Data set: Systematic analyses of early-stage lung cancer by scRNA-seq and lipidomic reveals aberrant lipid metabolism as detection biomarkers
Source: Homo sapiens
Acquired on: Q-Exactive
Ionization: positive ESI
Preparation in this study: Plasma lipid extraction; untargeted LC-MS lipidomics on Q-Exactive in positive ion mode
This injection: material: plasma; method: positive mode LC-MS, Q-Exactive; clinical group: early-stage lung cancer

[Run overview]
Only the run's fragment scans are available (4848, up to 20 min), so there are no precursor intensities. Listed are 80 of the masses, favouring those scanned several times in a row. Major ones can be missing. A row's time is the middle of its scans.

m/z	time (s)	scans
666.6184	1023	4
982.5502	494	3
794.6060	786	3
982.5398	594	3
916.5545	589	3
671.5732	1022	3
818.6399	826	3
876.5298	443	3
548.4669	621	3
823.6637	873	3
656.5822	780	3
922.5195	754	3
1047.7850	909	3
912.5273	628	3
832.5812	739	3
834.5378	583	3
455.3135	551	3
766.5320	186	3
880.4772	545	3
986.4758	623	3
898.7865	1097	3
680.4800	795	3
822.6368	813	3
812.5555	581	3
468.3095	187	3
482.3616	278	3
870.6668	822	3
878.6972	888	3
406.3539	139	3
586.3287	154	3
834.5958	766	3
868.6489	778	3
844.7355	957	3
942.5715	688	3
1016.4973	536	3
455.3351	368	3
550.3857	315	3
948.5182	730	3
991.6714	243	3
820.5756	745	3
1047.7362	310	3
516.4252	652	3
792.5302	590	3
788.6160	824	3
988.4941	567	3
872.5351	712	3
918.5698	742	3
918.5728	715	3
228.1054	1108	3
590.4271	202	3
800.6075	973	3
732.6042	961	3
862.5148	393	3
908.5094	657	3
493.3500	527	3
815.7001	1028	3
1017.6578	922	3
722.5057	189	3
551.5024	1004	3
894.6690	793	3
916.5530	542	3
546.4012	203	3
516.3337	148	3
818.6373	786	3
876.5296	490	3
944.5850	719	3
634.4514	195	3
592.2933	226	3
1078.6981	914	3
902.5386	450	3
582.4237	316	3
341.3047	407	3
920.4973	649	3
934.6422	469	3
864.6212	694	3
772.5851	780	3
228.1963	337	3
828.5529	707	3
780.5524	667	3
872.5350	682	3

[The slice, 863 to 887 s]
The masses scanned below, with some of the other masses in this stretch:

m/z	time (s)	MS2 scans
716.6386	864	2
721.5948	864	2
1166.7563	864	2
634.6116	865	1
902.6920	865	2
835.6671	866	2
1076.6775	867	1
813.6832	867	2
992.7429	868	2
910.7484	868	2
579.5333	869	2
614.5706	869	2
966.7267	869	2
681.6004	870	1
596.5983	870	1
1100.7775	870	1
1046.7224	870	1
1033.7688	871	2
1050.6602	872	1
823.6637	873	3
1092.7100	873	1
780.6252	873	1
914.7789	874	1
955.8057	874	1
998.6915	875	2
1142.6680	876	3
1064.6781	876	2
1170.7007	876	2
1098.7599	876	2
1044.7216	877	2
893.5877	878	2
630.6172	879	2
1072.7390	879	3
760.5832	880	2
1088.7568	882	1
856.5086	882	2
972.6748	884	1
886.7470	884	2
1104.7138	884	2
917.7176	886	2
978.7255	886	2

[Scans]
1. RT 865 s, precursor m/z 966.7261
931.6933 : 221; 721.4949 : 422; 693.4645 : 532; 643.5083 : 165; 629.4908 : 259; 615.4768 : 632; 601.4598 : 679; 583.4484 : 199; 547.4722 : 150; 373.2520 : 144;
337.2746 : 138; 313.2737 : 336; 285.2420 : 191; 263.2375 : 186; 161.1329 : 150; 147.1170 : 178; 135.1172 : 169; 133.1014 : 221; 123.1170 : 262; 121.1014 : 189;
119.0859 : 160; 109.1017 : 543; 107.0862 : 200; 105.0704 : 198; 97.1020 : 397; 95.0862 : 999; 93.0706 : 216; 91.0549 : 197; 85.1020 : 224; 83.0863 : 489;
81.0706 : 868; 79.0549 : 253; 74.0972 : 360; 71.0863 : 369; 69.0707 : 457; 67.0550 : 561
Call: Neutral losses: H2O + NH3 to 931.6933. Fragments with one fitting formula: 161.1329 C12H17+, 135.1172 C10H15+, 123.1170 C9H15+, 121.1014 C9H13+, 119.0859 C9H11+, 109.1017 C8H13+, 107.0862 C8H11+, 105.0704 C8H9+, 97.1020 C7H13+, 95.0862 C7H11+, 93.0706 C7H9+, 91.0549 C7H7+, 85.1020 C6H13+, 83.0863 C6H11+, 81.0706 C6H9+, 79.0549 C6H7+, 74.0972 C4H12N+, 71.0863 C5H11+, 69.0707 C5H9+, 67.0550 C5H7+.

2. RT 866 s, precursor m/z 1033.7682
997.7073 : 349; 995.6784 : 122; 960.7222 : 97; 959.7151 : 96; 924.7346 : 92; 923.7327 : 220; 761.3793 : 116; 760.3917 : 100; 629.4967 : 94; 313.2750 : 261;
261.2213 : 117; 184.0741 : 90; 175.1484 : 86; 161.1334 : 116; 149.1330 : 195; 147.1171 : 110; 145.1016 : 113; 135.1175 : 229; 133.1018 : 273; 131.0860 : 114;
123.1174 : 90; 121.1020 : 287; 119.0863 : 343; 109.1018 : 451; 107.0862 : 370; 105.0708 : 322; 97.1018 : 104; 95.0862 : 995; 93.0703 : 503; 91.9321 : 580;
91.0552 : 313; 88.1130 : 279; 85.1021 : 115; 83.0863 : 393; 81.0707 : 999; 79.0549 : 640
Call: Fragments with one fitting formula: 161.1334 C12H17+, 149.1330 C11H17+, 147.1171 C11H15+, 145.1016 C11H13+, 135.1175 C10H15+, 133.1018 C10H13+, 131.0860 C10H11+, 123.1174 C9H15+, 121.1020 C9H13+, 119.0863 C9H11+, 109.1018 C8H13+, 107.0862 C8H11+, 105.0708 C8H9+, 97.1018 C7H13+, 95.0862 C7H11+, 93.0703 C7H9+, 91.0552 C7H7+, 88.1130 C5H14N+, 85.1021 C6H13+, 83.0863 C6H11+, 81.0707 C6H9+, 79.0549 C6H7+.

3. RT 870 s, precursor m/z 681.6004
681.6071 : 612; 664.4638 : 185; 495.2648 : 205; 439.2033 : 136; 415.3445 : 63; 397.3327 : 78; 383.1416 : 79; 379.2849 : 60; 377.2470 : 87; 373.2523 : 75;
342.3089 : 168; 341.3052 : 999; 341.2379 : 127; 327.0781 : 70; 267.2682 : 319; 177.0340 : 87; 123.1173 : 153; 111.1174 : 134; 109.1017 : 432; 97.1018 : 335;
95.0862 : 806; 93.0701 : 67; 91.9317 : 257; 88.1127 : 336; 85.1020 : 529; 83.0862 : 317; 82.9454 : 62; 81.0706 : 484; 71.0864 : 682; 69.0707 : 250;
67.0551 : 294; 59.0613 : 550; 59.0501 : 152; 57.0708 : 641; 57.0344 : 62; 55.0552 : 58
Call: Ion formula probably C42H81O6+.
Assigned peaks: 55.0552: C4H7+; 57.0344: C3H5O+; 57.0708: C4H9+; 59.0501: C3H7O+; 67.0551: C5H7+; 69.0707: C5H9+; 71.0864: C5H11+; 81.0706: C6H9+; 83.0862: C6H11+; 85.1020: C6H13+; 93.0701: C7H9+; 95.0862: C7H11+; 97.1018: C7H13+; 109.1017: C8H13+; 111.1174: C8H15+; 123.1173: C9H15+; 267.2682: C18H35O+; 341.3052: C21H41O3+; 397.3327: C24H45O4+; 415.3445: C24H47O5+; 681.6071: C42H81O6+ precursor

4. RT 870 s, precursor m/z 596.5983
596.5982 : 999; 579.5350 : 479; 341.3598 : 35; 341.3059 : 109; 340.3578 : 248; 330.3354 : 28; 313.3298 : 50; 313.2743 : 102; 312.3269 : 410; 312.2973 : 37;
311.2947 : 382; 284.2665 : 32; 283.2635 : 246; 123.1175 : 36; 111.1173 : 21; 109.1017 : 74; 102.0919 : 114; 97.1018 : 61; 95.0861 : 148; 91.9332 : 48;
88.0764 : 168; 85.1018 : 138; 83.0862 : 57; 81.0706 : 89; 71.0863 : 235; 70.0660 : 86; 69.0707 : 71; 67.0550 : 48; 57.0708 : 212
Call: Composition C38H78NO3+; not identified further.
Assigned peaks: 57.0708: C4H9+; 67.0550: C5H7+; 69.0707: C5H9+; 71.0863: C5H11+; 81.0706: C6H9+; 83.0862: C6H11+; 85.1018: C6H13+; 95.0861: C7H11+; 97.1018: C7H13+; 109.1017: C8H13+; 111.1173: C8H15+; 123.1175: C9H15+; 283.2635: C18H35O2+; 311.2947: C20H39O2+; 312.3269: C20H42NO+; 313.2743: C19H37O3+; 340.3578: C22H46NO+; 341.3059: C21H41O3+; 596.5982: C38H78NO3+ precursor

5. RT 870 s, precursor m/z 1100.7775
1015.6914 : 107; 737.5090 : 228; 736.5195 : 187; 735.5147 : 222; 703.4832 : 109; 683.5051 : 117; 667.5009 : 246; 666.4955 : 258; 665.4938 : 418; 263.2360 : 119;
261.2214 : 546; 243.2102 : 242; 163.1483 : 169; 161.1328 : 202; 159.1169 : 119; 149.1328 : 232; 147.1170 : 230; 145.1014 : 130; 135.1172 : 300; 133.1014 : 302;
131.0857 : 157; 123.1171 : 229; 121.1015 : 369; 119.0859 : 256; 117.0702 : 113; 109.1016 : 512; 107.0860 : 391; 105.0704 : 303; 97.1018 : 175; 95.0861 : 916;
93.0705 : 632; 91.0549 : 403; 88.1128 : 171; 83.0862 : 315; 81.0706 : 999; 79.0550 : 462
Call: Fragments with one fitting formula: 135.1172 C10H15+, 123.1171 C9H15+, 121.1015 C9H13+, 119.0859 C9H11+, 117.0702 C9H9+, 109.1016 C8H13+, 107.0860 C8H11+, 105.0704 C8H9+, 97.1018 C7H13+, 95.0861 C7H11+, 93.0705 C7H9+, 91.0549 C7H7+, 88.1128 C5H14N+, 83.0862 C6H11+, 81.0706 C6H9+, 79.0550 C6H7+.

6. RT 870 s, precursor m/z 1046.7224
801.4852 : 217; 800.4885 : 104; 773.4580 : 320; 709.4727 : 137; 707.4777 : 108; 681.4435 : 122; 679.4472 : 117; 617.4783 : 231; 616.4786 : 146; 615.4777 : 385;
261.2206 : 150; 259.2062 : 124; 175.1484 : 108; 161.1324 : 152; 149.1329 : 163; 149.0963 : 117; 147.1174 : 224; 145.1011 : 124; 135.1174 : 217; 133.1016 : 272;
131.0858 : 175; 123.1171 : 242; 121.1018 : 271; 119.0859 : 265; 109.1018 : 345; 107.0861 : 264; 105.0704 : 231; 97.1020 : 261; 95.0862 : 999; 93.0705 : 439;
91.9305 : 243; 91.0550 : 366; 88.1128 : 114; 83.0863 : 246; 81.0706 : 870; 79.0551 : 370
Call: Fragments with one fitting formula: 149.1329 C11H17+, 147.1174 C11H15+, 135.1174 C10H15+, 133.1016 C10H13+, 131.0858 C10H11+, 123.1171 C9H15+, 121.1018 C9H13+, 119.0859 C9H11+, 109.1018 C8H13+, 107.0861 C8H11+, 105.0704 C8H9+, 97.1020 C7H13+, 95.0862 C7H11+, 93.0705 C7H9+, 91.0550 C7H7+, 88.1128 C5H14N+, 83.0863 C6H11+, 81.0706 C6H9+, 79.0551 C6H7+.

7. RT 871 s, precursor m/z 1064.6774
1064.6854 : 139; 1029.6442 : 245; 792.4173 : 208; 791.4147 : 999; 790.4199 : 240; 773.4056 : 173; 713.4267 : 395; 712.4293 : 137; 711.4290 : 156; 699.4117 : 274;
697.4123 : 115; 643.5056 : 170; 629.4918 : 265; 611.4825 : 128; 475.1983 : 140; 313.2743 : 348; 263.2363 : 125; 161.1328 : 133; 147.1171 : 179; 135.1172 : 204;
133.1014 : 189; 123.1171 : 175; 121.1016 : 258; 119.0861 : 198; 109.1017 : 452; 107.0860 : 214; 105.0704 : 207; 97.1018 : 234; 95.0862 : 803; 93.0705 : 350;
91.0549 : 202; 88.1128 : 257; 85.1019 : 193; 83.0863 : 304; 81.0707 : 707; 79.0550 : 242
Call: Neutral losses: H2O + NH3 to 1029.6442. Fragments with one fitting formula: 135.1172 C10H15+, 133.1014 C10H13+, 123.1171 C9H15+, 121.1016 C9H13+, 119.0861 C9H11+, 109.1017 C8H13+, 107.0860 C8H11+, 105.0704 C8H9+, 97.1018 C7H13+, 95.0862 C7H11+, 93.0705 C7H9+, 91.0549 C7H7+, 88.1128 C5H14N+, 85.1019 C6H13+, 83.0863 C6H11+, 81.0707 C6H9+, 79.0550 C6H7+.

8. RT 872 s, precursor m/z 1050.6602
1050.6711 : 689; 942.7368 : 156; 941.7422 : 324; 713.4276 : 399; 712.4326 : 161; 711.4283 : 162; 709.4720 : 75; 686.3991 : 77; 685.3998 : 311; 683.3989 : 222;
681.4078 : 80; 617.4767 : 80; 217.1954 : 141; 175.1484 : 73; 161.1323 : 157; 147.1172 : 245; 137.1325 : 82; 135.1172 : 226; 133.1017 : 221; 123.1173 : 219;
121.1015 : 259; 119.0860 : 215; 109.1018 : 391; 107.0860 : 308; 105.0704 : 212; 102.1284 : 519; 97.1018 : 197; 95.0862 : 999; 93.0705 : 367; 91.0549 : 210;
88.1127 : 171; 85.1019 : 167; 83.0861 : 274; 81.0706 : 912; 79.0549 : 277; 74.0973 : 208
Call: Fragments with one fitting formula: 147.1172 C11H15+, 135.1172 C10H15+, 133.1017 C10H13+, 123.1173 C9H15+, 121.1015 C9H13+, 119.0860 C9H11+, 109.1018 C8H13+, 107.0860 C8H11+, 105.0704 C8H9+, 102.1284 C6H16N+, 97.1018 C7H13+, 95.0862 C7H11+, 93.0705 C7H9+, 91.0549 C7H7+, 88.1127 C5H14N+, 85.1019 C6H13+, 83.0861 C6H11+, 81.0706 C6H9+, 79.0549 C6H7+, 74.0973 C4H12N+.

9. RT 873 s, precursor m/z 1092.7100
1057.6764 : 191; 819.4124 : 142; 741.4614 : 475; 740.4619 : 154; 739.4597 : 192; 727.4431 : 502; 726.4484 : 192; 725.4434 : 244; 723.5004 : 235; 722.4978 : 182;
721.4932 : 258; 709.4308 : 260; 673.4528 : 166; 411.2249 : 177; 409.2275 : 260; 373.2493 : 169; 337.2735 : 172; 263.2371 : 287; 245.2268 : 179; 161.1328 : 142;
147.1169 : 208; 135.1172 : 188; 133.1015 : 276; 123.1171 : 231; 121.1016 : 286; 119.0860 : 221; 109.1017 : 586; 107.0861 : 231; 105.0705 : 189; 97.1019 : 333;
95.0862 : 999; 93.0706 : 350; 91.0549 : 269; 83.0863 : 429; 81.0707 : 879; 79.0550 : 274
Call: Neutral losses: H2O + NH3 to 1057.6764. Fragments with one fitting formula: 135.1172 C10H15+, 133.1015 C10H13+, 123.1171 C9H15+, 121.1016 C9H13+, 119.0860 C9H11+, 109.1017 C8H13+, 107.0861 C8H11+, 105.0705 C8H9+, 97.1019 C7H13+, 95.0862 C7H11+, 93.0706 C7H9+, 91.0549 C7H7+, 83.0863 C6H11+, 81.0707 C6H9+, 79.0550 C6H7+.

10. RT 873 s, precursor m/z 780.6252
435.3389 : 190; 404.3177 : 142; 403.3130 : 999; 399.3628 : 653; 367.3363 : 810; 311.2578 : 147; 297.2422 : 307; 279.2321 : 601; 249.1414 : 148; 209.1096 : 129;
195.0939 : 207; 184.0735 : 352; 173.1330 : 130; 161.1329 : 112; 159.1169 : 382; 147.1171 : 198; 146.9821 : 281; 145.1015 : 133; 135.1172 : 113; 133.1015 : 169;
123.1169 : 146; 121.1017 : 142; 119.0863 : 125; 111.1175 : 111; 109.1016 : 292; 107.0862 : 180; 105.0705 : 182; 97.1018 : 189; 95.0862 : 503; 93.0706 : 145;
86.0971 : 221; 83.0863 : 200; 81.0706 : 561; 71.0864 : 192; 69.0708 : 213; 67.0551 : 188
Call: Fragments with one fitting formula: 145.1015 C11H13+, 135.1172 C10H15+, 133.1015 C10H13+, 121.1017 C9H13+, 119.0863 C9H11+, 111.1175 C8H15+, 109.1016 C8H13+, 107.0862 C8H11+, 105.0705 C8H9+, 97.1018 C7H13+, 95.0862 C7H11+, 93.0706 C7H9+, 86.0971 C5H12N+, 83.0863 C6H11+, 81.0706 C6H9+, 71.0864 C5H11+, 69.0708 C5H9+, 67.0551 C5H7+.

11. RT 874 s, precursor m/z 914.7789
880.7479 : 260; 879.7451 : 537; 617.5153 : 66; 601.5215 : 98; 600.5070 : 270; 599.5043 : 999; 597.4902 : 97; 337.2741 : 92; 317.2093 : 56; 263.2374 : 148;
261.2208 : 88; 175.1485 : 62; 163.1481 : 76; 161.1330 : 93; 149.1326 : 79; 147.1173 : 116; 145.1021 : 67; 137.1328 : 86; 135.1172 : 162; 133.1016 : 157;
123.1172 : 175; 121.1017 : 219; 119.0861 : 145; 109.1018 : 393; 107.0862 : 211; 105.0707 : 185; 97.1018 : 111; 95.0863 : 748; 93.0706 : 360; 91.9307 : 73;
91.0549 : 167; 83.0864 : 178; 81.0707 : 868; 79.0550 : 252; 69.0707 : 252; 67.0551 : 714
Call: Ion formula probably C57H104NO7+.
Assigned peaks: 67.0551: C5H7+; 69.0707: C5H9+; 79.0550: C6H7+; 81.0707: C6H9+; 83.0864: C6H11+; 91.0549: C7H7+; 93.0706: C7H9+; 95.0863: C7H11+; 97.1018: C7H13+; 105.0707: C8H9+; 107.0862: C8H11+; 109.1018: C8H13+; 119.0861: C9H11+; 121.1017: C9H13+; 123.1172: C9H15+; 133.1016: C10H13+; 135.1172: C10H15+; 137.1328: C10H17+; 145.1021: C11H13+; 147.1173: C11H15+; 149.1326: C11H17+; 161.1330: C12H17+; 163.1481: C12H19+; 175.1485: C13H19+; 261.2208: C18H29O+; 263.2374: C18H31O+; 337.2741: C21H37O3+; 597.4902: C39H65O4+; 599.5043: C39H67O4+; 601.5215: C39H69O4+; 617.5153: C39H69O5+; 879.7451: C57H99O6+

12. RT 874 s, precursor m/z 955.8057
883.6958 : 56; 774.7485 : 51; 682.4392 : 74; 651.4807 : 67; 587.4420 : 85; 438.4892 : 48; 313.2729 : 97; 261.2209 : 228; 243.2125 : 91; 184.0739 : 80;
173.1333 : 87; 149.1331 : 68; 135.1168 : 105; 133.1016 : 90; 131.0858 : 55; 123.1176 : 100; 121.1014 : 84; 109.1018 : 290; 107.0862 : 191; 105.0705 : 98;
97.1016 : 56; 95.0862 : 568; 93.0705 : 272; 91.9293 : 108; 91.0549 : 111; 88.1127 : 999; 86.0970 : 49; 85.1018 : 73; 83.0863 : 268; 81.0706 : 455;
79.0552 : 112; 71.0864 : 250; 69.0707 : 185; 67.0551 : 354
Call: Ion formula probably C59H107N2O7+. Another ion of the same compound would help confirm this.
Assigned peaks: 67.0551: C5H7+; 69.0707: C5H9+; 71.0864: C5H11+; 79.0552: C6H7+; 81.0706: C6H9+; 83.0863: C6H11+; 85.1018: C6H13+; 86.0970: C5H12N+; 88.1127: C5H14N+; 91.0549: C7H7+; 93.0705: C7H9+; 95.0862: C7H11+; 97.1016: C7H13+; 105.0705: C8H9+; 107.0862: C8H11+; 109.1018: C8H13+; 121.1014: C9H13+; 123.1176: C9H15+; 131.0858: C10H11+; 133.1016: C10H13+; 135.1168: C10H15+; 149.1331: C11H17+; 173.1333: C13H17+; 243.2125: C18H27+; 261.2209: C18H29O+; 313.2729: C19H37O3+; 587.4420: C35H59N2O5+; 774.7485: C54H96NO+

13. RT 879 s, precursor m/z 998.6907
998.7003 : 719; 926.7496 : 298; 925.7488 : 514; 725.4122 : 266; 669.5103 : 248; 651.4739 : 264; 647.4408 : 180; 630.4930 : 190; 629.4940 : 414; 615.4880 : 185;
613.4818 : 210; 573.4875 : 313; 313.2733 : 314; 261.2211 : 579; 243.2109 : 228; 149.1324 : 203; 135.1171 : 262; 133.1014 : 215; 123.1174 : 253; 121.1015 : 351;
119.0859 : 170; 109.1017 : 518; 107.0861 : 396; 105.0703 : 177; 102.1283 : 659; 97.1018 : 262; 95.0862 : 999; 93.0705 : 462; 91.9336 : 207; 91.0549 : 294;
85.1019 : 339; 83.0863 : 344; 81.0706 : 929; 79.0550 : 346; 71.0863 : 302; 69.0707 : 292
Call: Fragments with one fitting formula: 135.1171 C10H15+, 123.1174 C9H15+, 121.1015 C9H13+, 119.0859 C9H11+, 109.1017 C8H13+, 107.0861 C8H11+, 105.0703 C8H9+, 102.1283 C6H16N+, 97.1018 C7H13+, 95.0862 C7H11+, 93.0705 C7H9+, 91.0549 C7H7+, 85.1019 C6H13+, 83.0863 C6H11+, 81.0706 C6H9+, 79.0550 C6H7+, 71.0863 C5H11+, 69.0707 C5H9+.

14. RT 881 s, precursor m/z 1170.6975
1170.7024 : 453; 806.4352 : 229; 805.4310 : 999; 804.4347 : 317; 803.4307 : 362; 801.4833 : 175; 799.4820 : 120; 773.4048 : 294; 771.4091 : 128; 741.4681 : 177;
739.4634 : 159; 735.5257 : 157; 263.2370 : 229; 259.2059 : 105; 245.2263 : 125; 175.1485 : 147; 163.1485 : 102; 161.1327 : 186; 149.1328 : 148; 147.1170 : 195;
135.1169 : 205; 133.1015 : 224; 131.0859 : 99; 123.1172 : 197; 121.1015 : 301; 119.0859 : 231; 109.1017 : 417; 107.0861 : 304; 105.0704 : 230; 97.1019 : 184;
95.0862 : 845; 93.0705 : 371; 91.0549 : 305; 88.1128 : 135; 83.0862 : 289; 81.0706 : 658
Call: Fragments with one fitting formula: 149.1328 C11H17+, 133.1015 C10H13+, 131.0859 C10H11+, 123.1172 C9H15+, 121.1015 C9H13+, 119.0859 C9H11+, 109.1017 C8H13+, 107.0861 C8H11+, 105.0704 C8H9+, 97.1019 C7H13+, 95.0862 C7H11+, 93.0705 C7H9+, 91.0549 C7H7+, 88.1128 C5H14N+, 83.0862 C6H11+, 81.0706 C6H9+.

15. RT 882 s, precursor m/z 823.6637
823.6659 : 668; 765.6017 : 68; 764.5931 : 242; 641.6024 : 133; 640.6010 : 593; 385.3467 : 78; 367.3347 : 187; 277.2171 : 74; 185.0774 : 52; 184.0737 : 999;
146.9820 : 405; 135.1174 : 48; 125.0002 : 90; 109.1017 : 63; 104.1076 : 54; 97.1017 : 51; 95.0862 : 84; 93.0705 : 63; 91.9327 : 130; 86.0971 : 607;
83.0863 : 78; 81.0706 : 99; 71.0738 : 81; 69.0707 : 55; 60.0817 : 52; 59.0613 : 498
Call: Ion formula probably C46H93N2NaO6P+.
Assigned peaks: 59.0613: C2H7N2+; 60.0817: C3H10N+; 69.0707: C5H9+; 81.0706: C6H9+; 83.0863: C6H11+; 86.0971: C5H12N+; 93.0705: C7H9+; 95.0862: C7H11+; 97.1017: C7H13+; 104.1076: C5H14NO+; 109.1017: C8H13+; 135.1174: C10H15+; 764.5931: C43H84NNaO6P+; 823.6659: C46H93N2NaO6P+ precursor

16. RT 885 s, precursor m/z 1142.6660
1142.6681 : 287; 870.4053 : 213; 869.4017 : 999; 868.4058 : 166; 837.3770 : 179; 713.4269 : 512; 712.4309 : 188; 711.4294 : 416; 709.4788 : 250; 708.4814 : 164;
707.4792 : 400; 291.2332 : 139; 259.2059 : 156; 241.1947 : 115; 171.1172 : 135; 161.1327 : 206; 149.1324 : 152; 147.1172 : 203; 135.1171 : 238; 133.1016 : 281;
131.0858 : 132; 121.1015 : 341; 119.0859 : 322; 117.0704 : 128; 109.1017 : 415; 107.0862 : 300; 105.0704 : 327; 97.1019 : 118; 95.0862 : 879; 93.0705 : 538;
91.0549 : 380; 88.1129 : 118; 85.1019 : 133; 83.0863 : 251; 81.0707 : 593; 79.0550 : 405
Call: Fragments with one fitting formula: 147.1172 C11H15+, 135.1171 C10H15+, 133.1016 C10H13+, 131.0858 C10H11+, 121.1015 C9H13+, 119.0859 C9H11+, 117.0704 C9H9+, 109.1017 C8H13+, 107.0862 C8H11+, 105.0704 C8H9+, 97.1019 C7H13+, 95.0862 C7H11+, 93.0705 C7H9+, 91.0549 C7H7+, 88.1129 C5H14N+, 85.1019 C6H13+, 83.0863 C6H11+, 81.0707 C6H9+, 79.0550 C6H7+.

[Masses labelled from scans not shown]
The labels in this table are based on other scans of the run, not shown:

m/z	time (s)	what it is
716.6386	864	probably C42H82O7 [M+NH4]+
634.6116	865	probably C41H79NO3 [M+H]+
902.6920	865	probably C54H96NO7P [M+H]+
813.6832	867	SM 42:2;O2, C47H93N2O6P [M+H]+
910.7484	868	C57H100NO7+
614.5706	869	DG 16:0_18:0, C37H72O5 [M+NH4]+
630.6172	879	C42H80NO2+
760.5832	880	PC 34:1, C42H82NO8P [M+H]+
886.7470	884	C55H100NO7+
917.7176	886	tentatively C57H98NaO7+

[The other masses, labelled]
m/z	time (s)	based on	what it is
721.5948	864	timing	probably [M+Na]+ of the molecule that gives 716.6386 (C42H82O7)
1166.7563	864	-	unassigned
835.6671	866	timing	probably [M+Na]+ of the molecule that gives 813.6832 (SM 42:2;O2)
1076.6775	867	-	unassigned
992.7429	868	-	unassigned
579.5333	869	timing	probably [M+H-H2O]+ of the molecule that gives 614.5706 (DG 16:0_18:0)
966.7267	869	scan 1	unassigned
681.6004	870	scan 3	tentatively C42H81O6+
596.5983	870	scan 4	C38H78NO3+
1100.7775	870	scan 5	unassigned
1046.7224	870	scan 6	unassigned
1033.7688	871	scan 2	unassigned
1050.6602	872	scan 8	unassigned
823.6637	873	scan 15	tentatively C46H93N2NaO6P+
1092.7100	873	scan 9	unassigned
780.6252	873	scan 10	unassigned
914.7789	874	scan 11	tentatively C57H104NO7+
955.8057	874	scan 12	tentatively C59H107N2O7+
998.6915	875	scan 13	unassigned
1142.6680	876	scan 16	unassigned
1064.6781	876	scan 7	unassigned
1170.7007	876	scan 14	unassigned
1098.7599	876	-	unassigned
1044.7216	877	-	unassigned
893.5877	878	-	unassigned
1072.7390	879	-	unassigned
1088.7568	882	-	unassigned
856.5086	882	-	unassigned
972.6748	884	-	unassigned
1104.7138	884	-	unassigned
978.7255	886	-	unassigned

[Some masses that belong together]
- At 864 s, 2 masses probably come from one molecule, C42H82O7: 716.6386 [M+NH4]+ and 721.5948 [M+Na]+.
- At 867 s, 2 masses probably come from one molecule, SM 42:2;O2 (C47H93N2O6P): 813.6832 [M+H]+ and 835.6671 [M+Na]+.
- At 869 s, 2 masses probably come from one molecule, DG 16:0_18:0 (C37H72O5): 614.5706 [M+NH4]+ and 579.5333 [M+H-H2O]+.